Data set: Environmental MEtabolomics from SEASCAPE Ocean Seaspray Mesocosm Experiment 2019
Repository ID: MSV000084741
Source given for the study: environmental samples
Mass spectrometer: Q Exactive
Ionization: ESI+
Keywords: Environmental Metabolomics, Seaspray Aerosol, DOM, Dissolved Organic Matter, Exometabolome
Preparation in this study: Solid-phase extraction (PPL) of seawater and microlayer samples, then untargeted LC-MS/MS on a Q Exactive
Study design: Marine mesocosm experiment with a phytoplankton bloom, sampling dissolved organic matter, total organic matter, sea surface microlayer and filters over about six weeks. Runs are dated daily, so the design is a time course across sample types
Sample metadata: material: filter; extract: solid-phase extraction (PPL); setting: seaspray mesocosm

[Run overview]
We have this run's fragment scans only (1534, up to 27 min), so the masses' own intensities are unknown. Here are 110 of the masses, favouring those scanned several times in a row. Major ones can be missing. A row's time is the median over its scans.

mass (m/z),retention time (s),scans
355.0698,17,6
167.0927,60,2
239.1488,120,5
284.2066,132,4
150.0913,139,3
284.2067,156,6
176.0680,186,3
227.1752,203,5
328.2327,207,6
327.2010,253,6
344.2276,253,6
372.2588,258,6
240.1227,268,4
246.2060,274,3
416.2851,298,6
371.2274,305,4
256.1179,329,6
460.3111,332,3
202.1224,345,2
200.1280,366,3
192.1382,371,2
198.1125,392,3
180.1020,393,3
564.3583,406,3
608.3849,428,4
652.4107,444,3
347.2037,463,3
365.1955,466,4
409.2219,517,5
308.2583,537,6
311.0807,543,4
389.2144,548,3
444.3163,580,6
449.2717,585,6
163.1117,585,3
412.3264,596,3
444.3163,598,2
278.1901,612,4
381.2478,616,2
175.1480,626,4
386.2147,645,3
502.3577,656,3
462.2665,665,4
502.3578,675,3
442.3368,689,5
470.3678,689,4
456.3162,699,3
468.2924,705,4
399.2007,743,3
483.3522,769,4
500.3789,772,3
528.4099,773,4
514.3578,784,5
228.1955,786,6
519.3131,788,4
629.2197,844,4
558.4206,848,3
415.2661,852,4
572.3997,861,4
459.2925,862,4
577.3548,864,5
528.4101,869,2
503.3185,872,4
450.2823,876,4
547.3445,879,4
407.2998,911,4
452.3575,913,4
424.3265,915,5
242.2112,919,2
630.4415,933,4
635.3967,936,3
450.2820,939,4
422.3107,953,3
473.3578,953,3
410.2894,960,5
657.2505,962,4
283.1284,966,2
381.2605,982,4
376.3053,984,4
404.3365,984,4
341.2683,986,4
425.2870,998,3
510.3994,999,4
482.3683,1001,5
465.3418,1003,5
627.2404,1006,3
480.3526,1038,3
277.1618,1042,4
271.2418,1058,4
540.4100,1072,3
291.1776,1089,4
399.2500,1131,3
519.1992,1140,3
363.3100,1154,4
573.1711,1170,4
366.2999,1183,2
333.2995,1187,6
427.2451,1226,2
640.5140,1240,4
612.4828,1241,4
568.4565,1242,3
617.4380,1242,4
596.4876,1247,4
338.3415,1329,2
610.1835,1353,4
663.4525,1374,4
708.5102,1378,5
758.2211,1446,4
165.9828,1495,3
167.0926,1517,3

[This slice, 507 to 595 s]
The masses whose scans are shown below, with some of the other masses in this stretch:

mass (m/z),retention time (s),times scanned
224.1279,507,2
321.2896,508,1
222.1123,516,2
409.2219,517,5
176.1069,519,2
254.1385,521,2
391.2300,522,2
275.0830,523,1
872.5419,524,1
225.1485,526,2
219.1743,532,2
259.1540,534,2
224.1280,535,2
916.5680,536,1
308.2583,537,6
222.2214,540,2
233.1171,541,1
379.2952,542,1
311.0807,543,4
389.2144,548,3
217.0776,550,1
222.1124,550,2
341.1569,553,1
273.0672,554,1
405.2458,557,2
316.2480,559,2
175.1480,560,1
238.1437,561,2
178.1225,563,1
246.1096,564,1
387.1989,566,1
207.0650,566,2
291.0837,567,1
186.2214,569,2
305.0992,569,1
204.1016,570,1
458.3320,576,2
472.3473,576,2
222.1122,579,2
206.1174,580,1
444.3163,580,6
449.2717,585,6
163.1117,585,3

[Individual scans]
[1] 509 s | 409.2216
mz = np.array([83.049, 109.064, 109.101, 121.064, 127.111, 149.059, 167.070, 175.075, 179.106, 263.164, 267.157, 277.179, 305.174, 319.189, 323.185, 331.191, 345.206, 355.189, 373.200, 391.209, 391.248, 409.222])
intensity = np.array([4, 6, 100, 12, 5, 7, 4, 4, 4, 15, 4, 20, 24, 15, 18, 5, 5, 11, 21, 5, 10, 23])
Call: Assigned product ions: 373.200 C22H29O5+, 323.185 C18H27O5+, 305.174 C18H25O4+, 277.179 C17H25O3+, 263.164 C16H23O3+, 109.101 C8H13+. The ion is C22H33O7+. (p = 0.97)

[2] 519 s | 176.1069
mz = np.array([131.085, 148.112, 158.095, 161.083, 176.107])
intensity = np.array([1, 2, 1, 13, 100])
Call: Peaks explained: 148.112 C10H14N+, 131.085 C10H11+. C11H14NO+; most likely C11H13NO as [M+H]+. No structure assigned. (p = 0.96)

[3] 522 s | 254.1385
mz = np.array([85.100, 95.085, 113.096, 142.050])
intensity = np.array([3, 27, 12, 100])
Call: Assigned product ions: 142.050 C6H8NO3+, 95.085 C7H11+. The ion is C13H20NO4+. (p = 0.96)

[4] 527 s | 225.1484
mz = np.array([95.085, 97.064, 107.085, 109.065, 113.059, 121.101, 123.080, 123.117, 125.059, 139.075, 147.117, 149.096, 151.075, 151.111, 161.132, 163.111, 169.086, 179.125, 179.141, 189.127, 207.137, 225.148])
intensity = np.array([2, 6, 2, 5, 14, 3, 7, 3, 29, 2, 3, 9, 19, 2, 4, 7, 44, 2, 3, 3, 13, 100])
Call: The ion is C13H21O3+. (p = 1.00)

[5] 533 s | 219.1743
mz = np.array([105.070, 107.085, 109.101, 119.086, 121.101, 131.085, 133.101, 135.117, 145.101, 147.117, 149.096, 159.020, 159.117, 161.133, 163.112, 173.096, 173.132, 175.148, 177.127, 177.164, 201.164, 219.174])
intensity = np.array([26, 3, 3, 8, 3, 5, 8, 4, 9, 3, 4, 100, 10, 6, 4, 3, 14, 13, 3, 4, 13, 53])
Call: Assigned product ions: 173.132 C13H17+, 105.070 C8H9+. The ion is C15H23O+.

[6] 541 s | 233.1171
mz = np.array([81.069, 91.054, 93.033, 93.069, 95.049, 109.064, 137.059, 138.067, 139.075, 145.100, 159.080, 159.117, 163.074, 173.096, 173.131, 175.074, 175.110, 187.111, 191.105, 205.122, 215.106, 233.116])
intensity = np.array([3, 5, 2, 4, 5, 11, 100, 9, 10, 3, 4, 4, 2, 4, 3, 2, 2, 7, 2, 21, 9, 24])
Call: Fragment formulas: 205.122 C13H17O2+, 137.059 C8H9O2+, 109.064 C7H9O+. The ion is C14H17O3+. (p = 1.00)

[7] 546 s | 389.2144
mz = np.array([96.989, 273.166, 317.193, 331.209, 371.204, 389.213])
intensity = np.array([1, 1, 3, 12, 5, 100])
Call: C17H34NaO8+; most likely C17H34O8 as [M+Na]+. No structure assigned. This scan alone may not settle the call. (p = 0.83).
Candidates for C17H34O8 [M+Na]+, with the chance of each: 19% CCCCOCCOCCOCCOCCOCCOCCC(=O)O; 5% CC(O)COC(C)COC(C)COC(C)COC(C)COCC(=O)O (in silico); 76% not listed

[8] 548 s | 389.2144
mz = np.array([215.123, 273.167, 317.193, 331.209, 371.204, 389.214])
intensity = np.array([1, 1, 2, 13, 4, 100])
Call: C17H34NaO8+; most likely C17H34O8 as [M+Na]+. No structure assigned. This scan alone may not settle the call. (p = 0.90).
Candidates for C17H34O8 [M+Na]+, with the chance of each: 8% CC(O)COC(C)COC(C)COC(C)COC(C)COCC(=O)O (in silico); 6% CC(CO)OCC(C)OCC(C)OCC(C)OCC(C)OCC(=O)O (in silico); 86% not listed

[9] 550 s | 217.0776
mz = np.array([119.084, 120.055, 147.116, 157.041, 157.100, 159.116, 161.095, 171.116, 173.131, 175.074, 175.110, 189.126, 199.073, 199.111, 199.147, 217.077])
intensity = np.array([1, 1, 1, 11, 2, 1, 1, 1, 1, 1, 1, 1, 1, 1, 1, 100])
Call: Best ion formula, uncertain: C13H14OP+. The call may need more than this one scan.

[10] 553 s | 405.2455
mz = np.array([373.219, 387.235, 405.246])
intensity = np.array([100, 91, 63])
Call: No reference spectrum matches. Tentative formulas, best first: C24H37O3S+ 0.84. The first would be C24H36O3S as [M+H]+. Under C24H37O3S+: peaks explained: 387.235 C24H35O2S+, 373.219 C23H33O2S+. Losses from the precursor: H2O to 387.235, CH4O to 373.219.

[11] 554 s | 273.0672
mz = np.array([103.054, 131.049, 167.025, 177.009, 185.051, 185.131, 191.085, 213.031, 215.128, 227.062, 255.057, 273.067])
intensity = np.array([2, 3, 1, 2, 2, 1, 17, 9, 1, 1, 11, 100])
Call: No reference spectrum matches. No confident formula. Losses from the precursor: H2O to 255.057. By mass alone: 103.054 C8H7+.

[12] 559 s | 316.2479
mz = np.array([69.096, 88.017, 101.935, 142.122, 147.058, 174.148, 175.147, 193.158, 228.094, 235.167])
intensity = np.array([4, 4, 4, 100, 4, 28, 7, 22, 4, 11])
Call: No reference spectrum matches. Tentative formulas, best first: C17H34NO4+ 0.41. By mass alone: 174.148 C9H20NO2+, 142.122 C8H16NO+.

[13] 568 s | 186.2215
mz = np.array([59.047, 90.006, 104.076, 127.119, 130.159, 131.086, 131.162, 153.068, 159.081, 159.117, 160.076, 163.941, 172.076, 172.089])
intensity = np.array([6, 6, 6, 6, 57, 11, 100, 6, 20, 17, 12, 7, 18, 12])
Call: The ion is C12H28N+. Some main peaks are unassigned, so the spectrum may be mixed.

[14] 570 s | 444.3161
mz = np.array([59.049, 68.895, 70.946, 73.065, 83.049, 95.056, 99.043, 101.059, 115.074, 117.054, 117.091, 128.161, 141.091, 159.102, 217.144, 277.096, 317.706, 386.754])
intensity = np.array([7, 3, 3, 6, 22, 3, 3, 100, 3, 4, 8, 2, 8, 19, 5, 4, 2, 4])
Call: Assigned ions: 101.059 C5H9O2+, 83.049 C5H7O+. C20H46NO9+; most likely C20H42O9 as [M+NH4]+. No structure assigned. (p = 0.85) Class: Organooxygen compounds.

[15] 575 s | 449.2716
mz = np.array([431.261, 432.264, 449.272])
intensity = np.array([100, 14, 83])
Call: Comes out with scan 14, and together they fit one molecule, C20H42O9, as [M+NH4]+ there and [M+Na]+ here. The ion is then C20H42NaO9+.

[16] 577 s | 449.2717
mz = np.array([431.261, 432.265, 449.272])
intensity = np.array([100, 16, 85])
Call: Appears at about the same time as scan 14, and together they fit one molecule, C20H42O9, as [M+NH4]+ there and [M+Na]+ here. So this ion is probably C20H42NaO9+.

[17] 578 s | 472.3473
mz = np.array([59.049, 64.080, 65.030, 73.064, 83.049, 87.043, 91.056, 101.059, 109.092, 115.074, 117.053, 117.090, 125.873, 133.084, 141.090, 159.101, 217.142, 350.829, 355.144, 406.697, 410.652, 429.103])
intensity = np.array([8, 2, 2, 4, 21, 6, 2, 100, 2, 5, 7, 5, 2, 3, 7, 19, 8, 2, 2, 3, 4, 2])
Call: Peaks explained: 217.142 C11H21O4+, 159.101 C8H15O3+, 101.059 C5H9O2+, 83.049 C5H7O+. Best ion formula, uncertain: C22H50NO9+. (p = 0.53)

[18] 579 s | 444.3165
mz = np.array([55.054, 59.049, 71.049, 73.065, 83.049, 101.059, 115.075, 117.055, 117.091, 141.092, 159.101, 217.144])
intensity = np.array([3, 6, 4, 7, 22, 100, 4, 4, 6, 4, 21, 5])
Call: Assigned ions: 159.101 C8H15O3+, 117.091 C6H13O2+, 101.059 C5H9O2+, 83.049 C5H7O+, 73.065 C4H9O+, 59.049 C3H7O+. C20H46NO9+; most likely C20H42O9 as [M+NH4]+. No structure assigned. (p = 0.85) Class: Organooxygen compounds.

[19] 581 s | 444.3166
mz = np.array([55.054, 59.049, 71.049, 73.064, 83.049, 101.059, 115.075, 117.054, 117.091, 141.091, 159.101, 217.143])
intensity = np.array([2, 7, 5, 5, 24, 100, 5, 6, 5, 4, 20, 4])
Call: Fragments: 159.101 C8H15O3+, 101.059 C5H9O2+, 83.049 C5H7O+, 59.049 C3H7O+. C20H46NO9+; most likely C20H42O9 as [M+NH4]+. No structure assigned. (p = 0.85) Class: Organooxygen compounds.

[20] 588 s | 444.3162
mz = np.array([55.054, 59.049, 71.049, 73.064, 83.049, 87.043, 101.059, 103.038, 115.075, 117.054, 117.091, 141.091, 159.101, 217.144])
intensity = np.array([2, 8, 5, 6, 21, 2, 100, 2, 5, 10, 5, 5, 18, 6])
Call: Fragments: 217.144 C11H21O4+, 159.101 C8H15O3+, 117.054 C5H9O3+, 101.059 C5H9O2+, 83.049 C5H7O+, 59.049 C3H7O+. C20H46NO9+; most likely C20H42O9 as [M+NH4]+. No structure assigned. (p = 0.85) Class: Organooxygen compounds.

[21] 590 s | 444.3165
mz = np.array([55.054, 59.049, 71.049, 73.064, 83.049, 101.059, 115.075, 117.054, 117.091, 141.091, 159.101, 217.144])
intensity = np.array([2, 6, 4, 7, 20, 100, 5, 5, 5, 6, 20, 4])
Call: C20H46NO9+; most likely C20H42O9 as [M+NH4]+. No structure assigned. (p = 0.85) Class: Organooxygen compounds.

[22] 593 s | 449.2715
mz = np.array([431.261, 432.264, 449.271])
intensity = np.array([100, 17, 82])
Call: This mass peaks at the same time as that of scan 14, and the two masses fit one molecule, C20H42O9, as [M+NH4]+ there and [M+Na]+ here. That would make the ion C20H42NaO9+.

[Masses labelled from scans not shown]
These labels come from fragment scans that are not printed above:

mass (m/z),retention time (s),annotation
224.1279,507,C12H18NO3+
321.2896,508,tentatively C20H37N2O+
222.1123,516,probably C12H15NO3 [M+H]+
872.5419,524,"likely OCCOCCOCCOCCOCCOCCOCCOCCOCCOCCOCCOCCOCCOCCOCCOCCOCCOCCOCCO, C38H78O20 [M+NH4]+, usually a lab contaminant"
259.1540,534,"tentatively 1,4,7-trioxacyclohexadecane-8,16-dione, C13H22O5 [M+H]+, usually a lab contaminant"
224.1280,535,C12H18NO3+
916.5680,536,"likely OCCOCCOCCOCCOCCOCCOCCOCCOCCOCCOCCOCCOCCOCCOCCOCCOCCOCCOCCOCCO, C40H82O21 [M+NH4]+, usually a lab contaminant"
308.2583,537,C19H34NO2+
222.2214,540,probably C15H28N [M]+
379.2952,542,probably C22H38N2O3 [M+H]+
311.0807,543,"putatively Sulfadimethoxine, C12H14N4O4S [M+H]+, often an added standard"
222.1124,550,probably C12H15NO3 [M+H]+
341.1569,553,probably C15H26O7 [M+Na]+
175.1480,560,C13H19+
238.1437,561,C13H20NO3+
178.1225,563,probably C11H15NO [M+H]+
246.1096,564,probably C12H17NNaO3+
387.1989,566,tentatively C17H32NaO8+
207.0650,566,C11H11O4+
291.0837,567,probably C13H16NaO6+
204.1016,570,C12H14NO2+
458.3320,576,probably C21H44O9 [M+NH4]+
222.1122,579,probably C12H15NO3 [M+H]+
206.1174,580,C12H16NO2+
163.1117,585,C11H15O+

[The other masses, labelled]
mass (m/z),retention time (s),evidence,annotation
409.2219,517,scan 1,C22H33O7+
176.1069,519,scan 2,probably C11H13NO [M+H]+
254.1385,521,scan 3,C13H20NO4+
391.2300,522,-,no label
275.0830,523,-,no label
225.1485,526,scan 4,C13H21O3+
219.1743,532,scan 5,probably C15H23O+
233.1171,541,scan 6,C14H17O3+
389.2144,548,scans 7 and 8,probably C17H34O8 [M+Na]+
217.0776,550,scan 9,tentatively C13H14OP+
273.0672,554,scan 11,no label
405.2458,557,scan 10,no label
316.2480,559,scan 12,no label
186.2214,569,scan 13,probably C12H28N+ (the spectrum may be mixed)
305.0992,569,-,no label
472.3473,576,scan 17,tentatively C22H50NO9+
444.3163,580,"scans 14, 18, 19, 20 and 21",probably C20H42O9 [M+NH4]+
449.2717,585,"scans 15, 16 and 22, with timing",probably [M+Na]+ of the molecule that gives 444.3163 (C20H42O9)

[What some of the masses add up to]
- At 580 s, 2 masses probably come from one molecule, C20H42O9: 444.3163 [M+NH4]+ and 449.2717 [M+Na]+.